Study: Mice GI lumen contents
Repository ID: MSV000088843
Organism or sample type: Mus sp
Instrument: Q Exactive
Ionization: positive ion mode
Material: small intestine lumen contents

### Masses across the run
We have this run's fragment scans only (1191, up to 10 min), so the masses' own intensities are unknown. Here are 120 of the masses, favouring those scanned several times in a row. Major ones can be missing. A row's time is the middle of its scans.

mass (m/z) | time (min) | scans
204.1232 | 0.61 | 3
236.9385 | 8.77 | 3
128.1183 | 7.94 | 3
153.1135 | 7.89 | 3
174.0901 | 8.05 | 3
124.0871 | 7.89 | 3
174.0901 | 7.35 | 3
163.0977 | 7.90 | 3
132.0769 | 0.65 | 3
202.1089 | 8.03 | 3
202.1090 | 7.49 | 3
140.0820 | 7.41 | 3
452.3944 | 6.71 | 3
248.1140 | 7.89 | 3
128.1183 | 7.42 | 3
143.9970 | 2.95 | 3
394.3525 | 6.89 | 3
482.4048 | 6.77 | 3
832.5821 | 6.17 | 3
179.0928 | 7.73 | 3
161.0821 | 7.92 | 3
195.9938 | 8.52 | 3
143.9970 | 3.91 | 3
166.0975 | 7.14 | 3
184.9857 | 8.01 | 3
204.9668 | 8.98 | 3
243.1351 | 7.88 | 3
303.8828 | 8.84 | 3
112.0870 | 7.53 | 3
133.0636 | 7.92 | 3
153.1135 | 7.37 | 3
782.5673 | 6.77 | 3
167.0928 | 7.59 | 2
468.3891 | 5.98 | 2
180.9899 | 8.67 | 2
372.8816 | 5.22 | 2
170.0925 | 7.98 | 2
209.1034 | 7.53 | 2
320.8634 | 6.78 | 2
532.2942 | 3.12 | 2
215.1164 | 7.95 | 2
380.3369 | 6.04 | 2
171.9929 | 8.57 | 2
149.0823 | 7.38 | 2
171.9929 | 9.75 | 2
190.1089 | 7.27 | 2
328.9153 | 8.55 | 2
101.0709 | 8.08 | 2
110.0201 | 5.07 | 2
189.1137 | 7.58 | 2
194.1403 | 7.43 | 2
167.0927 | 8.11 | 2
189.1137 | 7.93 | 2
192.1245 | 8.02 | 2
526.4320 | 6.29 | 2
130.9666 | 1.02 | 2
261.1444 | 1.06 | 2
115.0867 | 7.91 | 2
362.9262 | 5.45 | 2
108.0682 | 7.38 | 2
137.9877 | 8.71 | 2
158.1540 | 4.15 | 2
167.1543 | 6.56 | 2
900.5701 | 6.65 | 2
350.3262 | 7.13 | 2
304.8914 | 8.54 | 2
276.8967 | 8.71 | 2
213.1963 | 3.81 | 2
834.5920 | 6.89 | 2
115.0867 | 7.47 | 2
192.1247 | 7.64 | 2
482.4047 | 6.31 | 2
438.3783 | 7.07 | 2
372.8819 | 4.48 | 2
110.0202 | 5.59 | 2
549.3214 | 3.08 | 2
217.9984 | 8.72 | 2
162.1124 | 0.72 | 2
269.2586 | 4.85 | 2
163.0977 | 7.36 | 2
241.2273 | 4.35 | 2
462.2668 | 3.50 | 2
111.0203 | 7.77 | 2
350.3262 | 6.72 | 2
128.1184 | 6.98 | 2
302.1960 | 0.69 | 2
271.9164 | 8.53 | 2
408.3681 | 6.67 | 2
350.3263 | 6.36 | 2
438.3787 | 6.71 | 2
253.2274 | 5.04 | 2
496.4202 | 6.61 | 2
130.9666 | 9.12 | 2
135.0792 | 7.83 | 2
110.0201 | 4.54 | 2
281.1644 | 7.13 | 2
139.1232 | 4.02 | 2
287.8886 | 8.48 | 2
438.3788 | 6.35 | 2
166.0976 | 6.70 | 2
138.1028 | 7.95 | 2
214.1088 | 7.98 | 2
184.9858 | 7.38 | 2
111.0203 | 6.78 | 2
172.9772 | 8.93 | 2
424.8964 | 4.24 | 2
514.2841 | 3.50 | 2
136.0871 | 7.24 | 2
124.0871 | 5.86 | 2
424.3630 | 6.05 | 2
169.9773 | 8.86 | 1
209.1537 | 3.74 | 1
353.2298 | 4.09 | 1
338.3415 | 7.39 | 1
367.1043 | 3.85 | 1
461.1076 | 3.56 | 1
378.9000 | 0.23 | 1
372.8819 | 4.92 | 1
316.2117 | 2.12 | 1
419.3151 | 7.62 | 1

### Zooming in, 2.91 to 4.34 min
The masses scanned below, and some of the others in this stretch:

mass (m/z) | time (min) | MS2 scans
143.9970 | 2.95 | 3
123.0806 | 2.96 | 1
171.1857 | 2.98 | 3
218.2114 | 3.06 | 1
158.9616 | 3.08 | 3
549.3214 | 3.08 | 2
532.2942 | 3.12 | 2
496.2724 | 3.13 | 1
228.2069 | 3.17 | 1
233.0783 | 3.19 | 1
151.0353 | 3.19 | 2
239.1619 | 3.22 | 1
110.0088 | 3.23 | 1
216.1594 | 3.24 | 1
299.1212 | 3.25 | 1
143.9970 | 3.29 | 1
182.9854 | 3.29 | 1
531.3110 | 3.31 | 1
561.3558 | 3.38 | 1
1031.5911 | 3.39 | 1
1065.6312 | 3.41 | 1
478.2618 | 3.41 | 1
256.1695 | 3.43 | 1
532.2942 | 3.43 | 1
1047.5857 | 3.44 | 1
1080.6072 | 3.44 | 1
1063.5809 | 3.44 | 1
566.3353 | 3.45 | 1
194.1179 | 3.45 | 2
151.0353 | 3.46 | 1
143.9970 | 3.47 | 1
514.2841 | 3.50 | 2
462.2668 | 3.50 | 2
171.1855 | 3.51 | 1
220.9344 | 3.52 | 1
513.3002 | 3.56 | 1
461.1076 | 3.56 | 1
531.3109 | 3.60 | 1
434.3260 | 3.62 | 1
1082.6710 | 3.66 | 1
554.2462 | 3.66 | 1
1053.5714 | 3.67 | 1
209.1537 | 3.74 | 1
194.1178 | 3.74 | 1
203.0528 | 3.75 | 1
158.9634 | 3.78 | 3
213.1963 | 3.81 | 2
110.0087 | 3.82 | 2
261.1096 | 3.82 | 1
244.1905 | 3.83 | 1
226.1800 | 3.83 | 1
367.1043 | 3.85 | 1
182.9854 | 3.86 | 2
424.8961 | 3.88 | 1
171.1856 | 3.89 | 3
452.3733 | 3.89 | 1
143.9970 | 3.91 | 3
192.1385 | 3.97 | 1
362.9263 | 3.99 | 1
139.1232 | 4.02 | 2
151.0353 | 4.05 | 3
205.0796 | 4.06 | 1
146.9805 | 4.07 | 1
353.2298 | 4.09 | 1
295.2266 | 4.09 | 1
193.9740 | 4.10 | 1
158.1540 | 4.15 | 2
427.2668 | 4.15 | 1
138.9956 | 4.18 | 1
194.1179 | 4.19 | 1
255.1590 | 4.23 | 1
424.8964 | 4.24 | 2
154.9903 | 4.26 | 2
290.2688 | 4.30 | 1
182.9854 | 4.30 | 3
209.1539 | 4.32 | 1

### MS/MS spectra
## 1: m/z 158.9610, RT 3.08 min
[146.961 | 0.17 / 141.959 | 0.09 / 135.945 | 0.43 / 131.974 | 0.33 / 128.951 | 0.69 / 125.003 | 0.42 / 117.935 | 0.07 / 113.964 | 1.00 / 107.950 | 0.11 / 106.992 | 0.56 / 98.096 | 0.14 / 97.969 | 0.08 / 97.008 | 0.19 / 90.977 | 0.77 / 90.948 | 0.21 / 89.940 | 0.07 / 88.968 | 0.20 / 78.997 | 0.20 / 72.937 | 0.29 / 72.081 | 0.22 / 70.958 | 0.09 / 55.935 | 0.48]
Reads as inorganic or metal-containing ion. Confidence 0.80.

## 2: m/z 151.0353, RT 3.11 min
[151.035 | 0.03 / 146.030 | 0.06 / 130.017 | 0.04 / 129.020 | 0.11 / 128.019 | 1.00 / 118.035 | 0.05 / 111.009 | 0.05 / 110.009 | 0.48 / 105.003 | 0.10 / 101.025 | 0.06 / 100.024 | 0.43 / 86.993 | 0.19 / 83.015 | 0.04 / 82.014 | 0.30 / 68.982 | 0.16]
Likely magnesium adduct ion: MgC5H7N2O2+. Confidence 0.79.

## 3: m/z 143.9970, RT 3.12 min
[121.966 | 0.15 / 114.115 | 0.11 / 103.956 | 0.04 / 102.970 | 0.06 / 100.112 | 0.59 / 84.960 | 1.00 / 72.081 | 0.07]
Reads as inorganic or metal-containing ion. This scan alone may not settle the call. Confidence 0.78.

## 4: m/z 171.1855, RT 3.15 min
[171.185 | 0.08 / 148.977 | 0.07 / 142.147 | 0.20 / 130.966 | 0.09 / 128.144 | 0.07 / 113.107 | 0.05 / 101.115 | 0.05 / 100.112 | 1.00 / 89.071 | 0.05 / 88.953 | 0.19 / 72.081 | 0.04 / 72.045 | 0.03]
Ion C10H23N2+, likely [M+H]+ of C10H22N2; structure open. Confidence 0.87.
Annotated peaks: 171.185 precursor | 128.144 C8H18N+ loss of C2H5N | 113.107 C6H13N2+ loss of C4H10 | 100.112 C6H14N+ loss of C4H9N | 72.081 C4H10N+ loss of C6H13N
Chance of each structure for C10H22N2 [M+H]+: N,N,N',N'-tetraethylethene-1,2-diamine, CCN(C=CN(CC)CC)CC, p=0.17 | something else, p=0.83

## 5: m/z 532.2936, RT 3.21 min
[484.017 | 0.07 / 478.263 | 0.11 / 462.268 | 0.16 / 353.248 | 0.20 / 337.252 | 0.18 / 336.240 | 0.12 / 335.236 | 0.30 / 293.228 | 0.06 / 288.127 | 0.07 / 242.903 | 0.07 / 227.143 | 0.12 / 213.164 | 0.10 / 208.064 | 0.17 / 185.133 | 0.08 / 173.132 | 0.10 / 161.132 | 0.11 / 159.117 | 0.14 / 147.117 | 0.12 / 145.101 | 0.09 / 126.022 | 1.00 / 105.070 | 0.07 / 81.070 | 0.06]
Ion C26H46NO8S+, likely [M+H]+ of C26H45NO8S; structure open. Confidence 0.84. Likely class: Steroids and steroid derivatives.
Annotated peaks: 478.263 C26H40NO5S+ loss of 3 H2O | 353.248 C24H33O2+ | 337.252 C24H33O+ | 335.236 C24H31O+ | 288.127 C13H22NO4S+ | 227.143 C16H19O+ | 213.164 C16H21+ | 208.064 C7H14NO4S+ | 185.133 C14H17+ | 173.132 C13H17+ | 161.132 C12H17+ | 159.117 C12H15+ | 147.117 C11H15+ | 145.101 C11H13+ | 126.022 C2H8NO3S+ | 105.070 C8H9+ | 81.070 C6H9+
Chance of each structure for C26H45NO8S [M+H]+: CC(CCC(=O)NCCS(=O)(=O)O)C1CCC2(O)C3C(O)CC4CC(O)CC(O)C4(C)C3CCC12C, p=0.08 | CC(CCC(=O)NCCS(=O)(=O)O)C1CCC2C3C(O)C(O)C4CC(O)C(O)CC4(C)C3CCC12C (in silico), p=0.05 | CC(CCC(=O)NCCS(=O)(=O)O)C1CCC2C3C(OO)C(O)C4CC(O)CCC4(C)C3CCC12C (in silico), p=0.03 | something else, p=0.84

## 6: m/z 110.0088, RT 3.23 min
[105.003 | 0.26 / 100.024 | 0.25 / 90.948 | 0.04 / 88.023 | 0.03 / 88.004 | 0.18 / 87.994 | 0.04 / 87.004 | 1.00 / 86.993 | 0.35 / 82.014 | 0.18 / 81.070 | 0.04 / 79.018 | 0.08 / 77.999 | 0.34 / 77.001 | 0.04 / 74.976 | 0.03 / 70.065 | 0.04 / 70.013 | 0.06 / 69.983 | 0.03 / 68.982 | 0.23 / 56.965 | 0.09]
Likely magnesium adduct ion: MgC3H4NO2+. Confidence 0.94.

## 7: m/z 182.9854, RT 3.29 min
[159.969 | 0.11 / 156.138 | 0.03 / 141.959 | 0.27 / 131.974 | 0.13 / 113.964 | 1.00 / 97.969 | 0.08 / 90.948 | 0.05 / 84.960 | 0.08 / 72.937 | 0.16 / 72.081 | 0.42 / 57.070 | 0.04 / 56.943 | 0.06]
Likely iron adduct ion: FeC5H7N2O2+. Confidence 0.82.

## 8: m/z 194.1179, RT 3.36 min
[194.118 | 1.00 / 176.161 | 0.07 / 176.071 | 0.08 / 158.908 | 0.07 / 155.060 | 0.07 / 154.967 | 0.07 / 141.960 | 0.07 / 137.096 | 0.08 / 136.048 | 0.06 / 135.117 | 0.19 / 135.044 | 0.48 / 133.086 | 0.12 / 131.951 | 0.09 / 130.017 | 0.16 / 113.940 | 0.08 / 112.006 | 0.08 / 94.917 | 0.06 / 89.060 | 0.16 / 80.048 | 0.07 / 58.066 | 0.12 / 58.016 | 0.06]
Best ion formula, uncertain: C11H16NO2+.

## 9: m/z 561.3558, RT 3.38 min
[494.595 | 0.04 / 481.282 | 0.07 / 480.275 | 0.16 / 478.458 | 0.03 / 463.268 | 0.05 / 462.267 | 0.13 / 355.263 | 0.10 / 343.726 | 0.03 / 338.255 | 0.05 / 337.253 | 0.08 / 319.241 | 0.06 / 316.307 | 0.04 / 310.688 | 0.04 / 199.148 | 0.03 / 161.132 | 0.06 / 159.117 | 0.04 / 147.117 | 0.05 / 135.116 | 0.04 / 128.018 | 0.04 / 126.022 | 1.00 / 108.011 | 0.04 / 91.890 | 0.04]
Best ion formula, uncertain: C28H53N2O7S+. This scan alone may not settle the call. Confidence 0.71.
Annotated peaks: 462.267 C26H40NO4S+ | 338.255 C16H36NO6+ | 337.253 C16H37N2O3S+ | 319.241 C16H35N2O2S+ | 161.132 C12H17+ | 159.117 C12H15+ | 147.117 C11H15+ | 126.022 C2H8NO3S+ | 108.011 C2H6NO2S+
Chance of each structure for C28H49NO7S [M+NH4]+: CCC1C(O)C2C3CCC(C(C)CCC(=O)NCCS(=O)(=O)O)C3(C)CC(O)C2C2(C)CCC(O)CC12, p=0.24 | CC(CC(C)C1CCC2C3C(O)C(C)C4CC(O)CCC4(C)C3CC(O)C12C)C(=O)NCCS(=O)(=O)O, p=0.05 | something else, p=0.71

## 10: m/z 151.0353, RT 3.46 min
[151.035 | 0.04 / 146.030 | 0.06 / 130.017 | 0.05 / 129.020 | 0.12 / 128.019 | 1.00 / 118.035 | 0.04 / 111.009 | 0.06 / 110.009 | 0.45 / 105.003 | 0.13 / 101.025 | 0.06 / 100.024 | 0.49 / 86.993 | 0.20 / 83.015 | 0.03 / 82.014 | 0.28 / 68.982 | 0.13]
Likely magnesium adduct ion: MgC5H7N2O2+. Confidence 0.79.

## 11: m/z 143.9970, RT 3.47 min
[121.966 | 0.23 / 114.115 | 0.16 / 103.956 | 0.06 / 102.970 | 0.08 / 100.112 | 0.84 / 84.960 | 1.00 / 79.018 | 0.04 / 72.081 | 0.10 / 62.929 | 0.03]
Reads as inorganic or metal-containing ion. This scan alone may not settle the call. Confidence 0.78.

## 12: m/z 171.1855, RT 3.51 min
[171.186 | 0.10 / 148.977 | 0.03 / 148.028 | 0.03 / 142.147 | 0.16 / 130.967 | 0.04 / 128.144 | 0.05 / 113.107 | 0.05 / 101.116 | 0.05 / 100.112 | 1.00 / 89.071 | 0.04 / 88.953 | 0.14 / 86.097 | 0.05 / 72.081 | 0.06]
Ion C10H23N2+, likely [M+H]+ of C10H22N2; structure open. Confidence 0.88.
Annotated peaks: 171.186 precursor | 128.144 C8H18N+ loss of C2H5N | 113.107 C6H13N2+ loss of C4H10 | 100.112 C6H14N+ loss of C4H9N | 86.097 C5H12N+ loss of C5H11N | 72.081 C4H10N+ loss of C6H13N
Chance of each structure for C10H22N2 [M+H]+: N,N,N',N'-tetraethylethene-1,2-diamine, CCN(C=CN(CC)CC)CC, p=0.17 | something else, p=0.83

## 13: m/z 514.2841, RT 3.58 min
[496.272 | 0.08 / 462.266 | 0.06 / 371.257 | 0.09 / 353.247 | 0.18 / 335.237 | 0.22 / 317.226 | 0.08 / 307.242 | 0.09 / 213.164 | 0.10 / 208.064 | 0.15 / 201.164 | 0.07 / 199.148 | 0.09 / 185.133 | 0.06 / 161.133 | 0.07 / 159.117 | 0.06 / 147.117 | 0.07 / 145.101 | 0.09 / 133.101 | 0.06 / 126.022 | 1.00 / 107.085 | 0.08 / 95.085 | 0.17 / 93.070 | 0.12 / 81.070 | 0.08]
[M+H]+ of C26H43NO7S; a weak lead is CC(CCC(=O)NCCS(=O)(=O)O)C1CCC2C3C(O)CC4CC(=O)CCC4(C)C3CC(O)C12C or something close to it. Confidence 0.69. Likely class: Steroids and steroid derivatives.
Annotated peaks: 496.272 C26H42NO6S+ loss of H2O | 371.257 C24H35O3+ | 353.247 C24H33O2+ | 335.237 C24H31O+ | 317.226 C24H29+ | 307.242 C23H31+ | 213.164 C16H21+ | 208.064 C7H14NO4S+ | 201.164 C15H21+ | 199.148 C15H19+ | 185.133 C14H17+ | 161.133 C12H17+ | 159.117 C12H15+ | 147.117 C11H15+ | 145.101 C11H13+ | 133.101 C10H13+ | 126.022 C2H8NO3S+ | 107.085 C8H11+ | 95.085 C7H11+ | 93.070 C7H9+ | 81.070 C6H9+

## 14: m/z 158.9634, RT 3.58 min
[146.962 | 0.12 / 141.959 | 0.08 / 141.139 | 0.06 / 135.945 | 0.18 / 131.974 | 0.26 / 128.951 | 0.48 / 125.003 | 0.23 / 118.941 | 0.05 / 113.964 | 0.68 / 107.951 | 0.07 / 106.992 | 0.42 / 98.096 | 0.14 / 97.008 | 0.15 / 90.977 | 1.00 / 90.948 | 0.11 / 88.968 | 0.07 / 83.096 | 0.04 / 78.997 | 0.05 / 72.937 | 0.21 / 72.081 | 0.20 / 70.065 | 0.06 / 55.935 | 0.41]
Reads as salt cluster ion. Confidence 0.80.

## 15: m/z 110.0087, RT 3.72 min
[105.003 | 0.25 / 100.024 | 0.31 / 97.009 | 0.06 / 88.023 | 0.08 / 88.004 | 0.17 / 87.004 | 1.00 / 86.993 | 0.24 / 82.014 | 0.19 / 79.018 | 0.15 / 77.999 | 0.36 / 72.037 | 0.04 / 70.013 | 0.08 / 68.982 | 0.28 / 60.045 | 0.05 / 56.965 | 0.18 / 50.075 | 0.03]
Likely magnesium adduct ion: MgC3H4NO2+. Confidence 0.96.

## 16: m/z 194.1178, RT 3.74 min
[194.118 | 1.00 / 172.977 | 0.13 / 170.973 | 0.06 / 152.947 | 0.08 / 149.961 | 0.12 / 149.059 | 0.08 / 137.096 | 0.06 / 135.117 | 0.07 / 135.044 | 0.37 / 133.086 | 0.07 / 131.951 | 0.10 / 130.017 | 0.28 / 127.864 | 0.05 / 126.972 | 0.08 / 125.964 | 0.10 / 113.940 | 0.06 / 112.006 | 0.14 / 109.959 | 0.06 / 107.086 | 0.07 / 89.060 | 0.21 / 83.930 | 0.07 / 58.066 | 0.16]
Best ion formula, uncertain: C11H16NO2+. This scan alone may not settle the call.

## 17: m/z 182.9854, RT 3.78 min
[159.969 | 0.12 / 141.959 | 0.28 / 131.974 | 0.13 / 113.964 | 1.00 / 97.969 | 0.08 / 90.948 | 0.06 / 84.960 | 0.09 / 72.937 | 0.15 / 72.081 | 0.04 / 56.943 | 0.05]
Reads as inorganic or metal-containing ion. Confidence 0.80.

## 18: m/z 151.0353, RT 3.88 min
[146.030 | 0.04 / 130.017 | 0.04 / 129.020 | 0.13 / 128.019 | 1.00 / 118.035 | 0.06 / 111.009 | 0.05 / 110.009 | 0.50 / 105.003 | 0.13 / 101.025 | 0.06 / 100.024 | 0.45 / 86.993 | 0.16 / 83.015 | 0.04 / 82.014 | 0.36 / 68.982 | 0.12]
Likely magnesium adduct ion: MgC5H7N2O2+. Confidence 0.79.

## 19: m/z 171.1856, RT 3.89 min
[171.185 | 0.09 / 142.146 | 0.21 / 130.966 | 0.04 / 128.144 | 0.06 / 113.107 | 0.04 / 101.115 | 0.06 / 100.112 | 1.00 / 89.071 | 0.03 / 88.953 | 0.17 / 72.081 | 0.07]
Ion C10H23N2+, likely [M+H]+ of C10H22N2; structure open. Confidence 0.88.
Annotated peaks: 171.185 precursor | 128.144 C8H18N+ loss of C2H5N | 113.107 C6H13N2+ loss of C4H10 | 100.112 C6H14N+ loss of C4H9N | 72.081 C4H10N+ loss of C6H13N
Chance of each structure for C10H22N2 [M+H]+: N,N,N',N'-tetraethylethene-1,2-diamine, CCN(C=CN(CC)CC)CC, p=0.17 | something else, p=0.83

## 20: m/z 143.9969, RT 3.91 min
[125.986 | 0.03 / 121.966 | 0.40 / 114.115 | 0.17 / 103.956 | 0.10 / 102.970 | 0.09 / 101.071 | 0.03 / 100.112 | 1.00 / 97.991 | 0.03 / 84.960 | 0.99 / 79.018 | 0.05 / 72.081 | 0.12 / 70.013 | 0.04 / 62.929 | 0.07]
Formula: undetermined. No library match.

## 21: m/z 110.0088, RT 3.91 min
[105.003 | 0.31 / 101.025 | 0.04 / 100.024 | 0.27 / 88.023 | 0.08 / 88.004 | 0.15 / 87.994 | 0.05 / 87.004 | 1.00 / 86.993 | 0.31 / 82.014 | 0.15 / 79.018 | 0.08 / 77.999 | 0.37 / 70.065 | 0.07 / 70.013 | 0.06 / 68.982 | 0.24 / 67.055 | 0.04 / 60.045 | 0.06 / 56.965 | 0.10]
Likely magnesium adduct ion: MgC3H4NO2+. Confidence 0.94.

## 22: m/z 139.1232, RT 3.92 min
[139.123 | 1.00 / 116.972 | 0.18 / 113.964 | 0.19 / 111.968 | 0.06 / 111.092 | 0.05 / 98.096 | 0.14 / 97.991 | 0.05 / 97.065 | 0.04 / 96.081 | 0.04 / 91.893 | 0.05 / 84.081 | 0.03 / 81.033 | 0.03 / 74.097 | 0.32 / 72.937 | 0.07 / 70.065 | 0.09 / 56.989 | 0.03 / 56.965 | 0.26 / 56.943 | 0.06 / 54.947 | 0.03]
Best ion formula, uncertain: C8H15N2+. The call may need more than this one scan.

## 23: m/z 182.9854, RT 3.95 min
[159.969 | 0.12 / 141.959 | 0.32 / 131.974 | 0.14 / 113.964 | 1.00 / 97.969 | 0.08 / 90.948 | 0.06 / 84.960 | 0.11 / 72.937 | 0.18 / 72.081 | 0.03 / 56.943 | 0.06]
Reads as inorganic or metal-containing ion. Confidence 0.80.

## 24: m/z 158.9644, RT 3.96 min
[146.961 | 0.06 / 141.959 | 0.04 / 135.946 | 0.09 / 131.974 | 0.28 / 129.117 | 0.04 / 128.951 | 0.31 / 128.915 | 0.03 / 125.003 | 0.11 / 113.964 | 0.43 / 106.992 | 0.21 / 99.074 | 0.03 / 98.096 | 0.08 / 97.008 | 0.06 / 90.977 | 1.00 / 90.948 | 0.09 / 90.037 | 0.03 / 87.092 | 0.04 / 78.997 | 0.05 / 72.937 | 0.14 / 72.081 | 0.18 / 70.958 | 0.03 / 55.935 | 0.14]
Reads as salt cluster ion. Confidence 0.80.

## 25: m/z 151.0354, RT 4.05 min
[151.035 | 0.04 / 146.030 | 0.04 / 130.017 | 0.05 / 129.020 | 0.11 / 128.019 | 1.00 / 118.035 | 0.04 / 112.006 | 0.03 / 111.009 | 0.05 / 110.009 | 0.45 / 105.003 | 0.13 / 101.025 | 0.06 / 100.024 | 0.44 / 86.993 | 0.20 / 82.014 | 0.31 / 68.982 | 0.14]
Likely magnesium adduct ion: MgC5H7N2O2+. Confidence 0.79.

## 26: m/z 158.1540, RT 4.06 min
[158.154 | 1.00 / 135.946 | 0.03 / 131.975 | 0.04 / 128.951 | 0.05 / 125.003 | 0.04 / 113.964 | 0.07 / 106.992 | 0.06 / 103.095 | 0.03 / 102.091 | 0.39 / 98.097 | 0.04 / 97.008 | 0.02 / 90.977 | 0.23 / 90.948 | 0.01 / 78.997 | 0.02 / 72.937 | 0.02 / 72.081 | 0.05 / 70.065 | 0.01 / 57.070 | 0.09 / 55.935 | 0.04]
Ion C9H20NO+, likely [M+H]+ of C9H19NO; structure open. Confidence 0.88.
Annotated peaks: 158.154 precursor | 102.091 C5H12NO+ loss of C4H8 | 98.097 C6H12N+ loss of C3H8O | 72.081 C4H10N+ loss of C5H10O | 57.070 C4H9+
Chance of each structure for C9H19NO [M+H]+: N-(2-methylpropyl)pentanamide, CCCCC(=O)NCC(C)C, p=0.11 | 3-methyl-N-(2-methylpropyl)butanamide, CC(C)CNC(=O)CC(C)C, p=0.08 | N,N-dibutylformamide, CCCCN(C=O)CCCC, p=0.04 | something else, p=0.77

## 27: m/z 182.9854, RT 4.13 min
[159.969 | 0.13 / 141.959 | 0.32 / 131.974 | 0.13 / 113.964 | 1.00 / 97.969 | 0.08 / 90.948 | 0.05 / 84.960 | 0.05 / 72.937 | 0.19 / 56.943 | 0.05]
Reads as inorganic or metal-containing ion. Confidence 0.80.

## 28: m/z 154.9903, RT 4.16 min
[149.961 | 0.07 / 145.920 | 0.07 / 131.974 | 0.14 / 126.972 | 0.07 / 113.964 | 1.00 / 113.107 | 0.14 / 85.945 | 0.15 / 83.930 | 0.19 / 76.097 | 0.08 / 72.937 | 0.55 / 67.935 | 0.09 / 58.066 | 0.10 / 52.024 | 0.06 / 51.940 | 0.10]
Reads as inorganic or metal-containing ion. Confidence 0.80.

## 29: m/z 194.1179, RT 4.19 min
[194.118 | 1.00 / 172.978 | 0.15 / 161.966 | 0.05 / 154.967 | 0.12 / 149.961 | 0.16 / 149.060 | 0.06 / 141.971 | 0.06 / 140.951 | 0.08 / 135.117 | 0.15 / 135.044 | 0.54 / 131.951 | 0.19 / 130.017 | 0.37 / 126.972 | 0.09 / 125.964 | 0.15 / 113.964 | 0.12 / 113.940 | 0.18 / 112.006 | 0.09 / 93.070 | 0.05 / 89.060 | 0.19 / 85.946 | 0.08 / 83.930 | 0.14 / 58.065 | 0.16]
Best ion formula, uncertain: C11H16NO2+. This scan alone may not settle the call.

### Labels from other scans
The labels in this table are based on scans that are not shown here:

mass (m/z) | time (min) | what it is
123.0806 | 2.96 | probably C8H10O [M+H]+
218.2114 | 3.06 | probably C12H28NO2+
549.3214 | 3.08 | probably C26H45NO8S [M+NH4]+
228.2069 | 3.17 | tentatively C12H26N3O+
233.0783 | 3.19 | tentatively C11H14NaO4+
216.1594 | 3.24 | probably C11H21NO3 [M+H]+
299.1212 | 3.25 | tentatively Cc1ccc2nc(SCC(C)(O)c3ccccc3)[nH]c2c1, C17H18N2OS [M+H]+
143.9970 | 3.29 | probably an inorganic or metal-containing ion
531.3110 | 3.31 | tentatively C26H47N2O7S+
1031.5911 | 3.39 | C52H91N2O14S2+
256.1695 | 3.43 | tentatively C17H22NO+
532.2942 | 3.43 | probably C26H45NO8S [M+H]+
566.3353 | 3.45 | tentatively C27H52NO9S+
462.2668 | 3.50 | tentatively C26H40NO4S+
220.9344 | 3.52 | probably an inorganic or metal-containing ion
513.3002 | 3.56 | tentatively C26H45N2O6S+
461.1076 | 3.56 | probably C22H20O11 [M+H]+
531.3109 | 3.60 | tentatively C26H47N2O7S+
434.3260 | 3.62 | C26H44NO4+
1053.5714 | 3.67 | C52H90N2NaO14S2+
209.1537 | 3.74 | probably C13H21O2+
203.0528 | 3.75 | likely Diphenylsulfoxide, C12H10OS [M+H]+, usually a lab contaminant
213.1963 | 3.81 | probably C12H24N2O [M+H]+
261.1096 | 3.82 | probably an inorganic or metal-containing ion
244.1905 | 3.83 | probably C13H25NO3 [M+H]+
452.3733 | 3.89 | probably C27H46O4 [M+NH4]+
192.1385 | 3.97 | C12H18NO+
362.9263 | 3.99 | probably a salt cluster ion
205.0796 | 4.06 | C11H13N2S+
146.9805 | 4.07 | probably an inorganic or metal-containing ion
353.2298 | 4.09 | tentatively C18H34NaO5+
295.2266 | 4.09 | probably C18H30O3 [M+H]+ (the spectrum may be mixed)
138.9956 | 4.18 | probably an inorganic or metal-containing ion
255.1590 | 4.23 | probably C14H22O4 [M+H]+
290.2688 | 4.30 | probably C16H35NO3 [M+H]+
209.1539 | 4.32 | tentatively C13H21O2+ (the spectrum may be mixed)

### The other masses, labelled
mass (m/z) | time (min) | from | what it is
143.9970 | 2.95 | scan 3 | probably an inorganic or metal-containing ion
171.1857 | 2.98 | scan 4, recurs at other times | probably C10H22N2 [M+H]+ (perhaps background, or a peak's tail)
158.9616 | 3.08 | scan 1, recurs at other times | probably an inorganic or metal-containing ion (perhaps background, or a peak's tail)
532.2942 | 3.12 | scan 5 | probably C26H45NO8S [M+H]+
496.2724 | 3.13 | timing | probably [M+H-2H2O]+ of the molecule that gives 549.3214 (C26H45NO8S)
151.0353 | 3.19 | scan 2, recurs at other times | probably a magnesium adduct ion (perhaps background, or a peak's tail)
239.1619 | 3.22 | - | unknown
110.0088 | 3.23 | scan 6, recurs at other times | probably a magnesium adduct ion (perhaps background, or a peak's tail)
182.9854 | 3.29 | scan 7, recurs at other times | probably an iron adduct ion (perhaps background, or a peak's tail)
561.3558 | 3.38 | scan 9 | tentatively C28H53N2O7S+
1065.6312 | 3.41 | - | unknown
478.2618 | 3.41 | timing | probably [M+H-2H2O]+ of the molecule that gives 514.2841 (C26H43NO7S)
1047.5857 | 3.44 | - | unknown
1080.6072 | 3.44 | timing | probably [2M+NH4]+ of the molecule that gives 532.2942 (C26H45NO8S)
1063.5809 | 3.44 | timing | probably [2M+H]+ of the molecule that gives 532.2942 (C26H45NO8S)
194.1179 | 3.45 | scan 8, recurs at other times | tentatively C11H16NO2+ (perhaps background, or a peak's tail)
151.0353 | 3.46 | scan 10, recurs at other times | probably a magnesium adduct ion (perhaps background, or a peak's tail)
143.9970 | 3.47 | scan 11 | probably an inorganic or metal-containing ion
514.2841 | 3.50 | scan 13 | tentatively CC(CCC(=O)NCCS(=O)(=O)O)C1CCC2C3C(O)CC4CC(=O)CCC4(C)C3CC(O)C12C or an isomer, C26H43NO7S [M+H]+
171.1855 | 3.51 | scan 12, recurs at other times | probably C10H22N2 [M+H]+ (perhaps background, or a peak's tail)
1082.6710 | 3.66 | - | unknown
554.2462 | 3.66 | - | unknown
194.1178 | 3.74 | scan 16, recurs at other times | tentatively C11H16NO2+ (perhaps background, or a peak's tail)
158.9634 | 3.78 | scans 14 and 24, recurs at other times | probably a salt cluster ion (perhaps background, or a peak's tail)
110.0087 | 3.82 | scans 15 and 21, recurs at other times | probably a magnesium adduct ion (perhaps background, or a peak's tail)
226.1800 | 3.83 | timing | probably [M+H-H2O]+ of the molecule that gives 244.1905 (C13H25NO3)
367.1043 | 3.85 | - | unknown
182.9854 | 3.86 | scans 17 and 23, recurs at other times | probably an inorganic or metal-containing ion (perhaps background, or a peak's tail)
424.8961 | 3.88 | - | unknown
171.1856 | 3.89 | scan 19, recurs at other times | probably C10H22N2 [M+H]+ (perhaps background, or a peak's tail)
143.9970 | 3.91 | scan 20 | unknown
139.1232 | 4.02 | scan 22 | tentatively C8H15N2+
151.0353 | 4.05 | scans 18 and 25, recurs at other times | probably a magnesium adduct ion (perhaps background, or a peak's tail)
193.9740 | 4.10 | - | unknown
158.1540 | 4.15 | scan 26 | probably C9H19NO [M+H]+
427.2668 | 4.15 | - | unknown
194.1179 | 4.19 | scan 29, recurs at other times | tentatively C11H16NO2+ (perhaps background, or a peak's tail)
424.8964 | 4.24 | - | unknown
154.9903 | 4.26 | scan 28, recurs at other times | probably an inorganic or metal-containing ion (perhaps background, or a peak's tail)
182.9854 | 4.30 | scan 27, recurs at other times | probably an inorganic or metal-containing ion (perhaps background, or a peak's tail)

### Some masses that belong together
- At 3.08 min, 2 masses probably come from one molecule, C26H45NO8S: 549.3214 [M+NH4]+ and 496.2724 [M+H-2H2O]+.
- At 3.43 min, 3 masses probably come from one molecule, C26H45NO8S: 532.2942 [M+H]+, 1063.5809 [2M+H]+ and 1080.6072 [2M+NH4]+.
- At 3.50 min, 2 masses probably come from one molecule, tentatively CC(CCC(=O)NCCS(=O)(=O)O)C1CCC2C3C(O)CC4CC(=O)CCC4(C)C3CC(O)C12C or an isomer (C26H43NO7S): 514.2841 [M+H]+ and 478.2618 [M+H-2H2O]+.
- At 3.83 min, 2 masses probably come from one molecule, C13H25NO3: 244.1905 [M+H]+ and 226.1800 [M+H-H2O]+.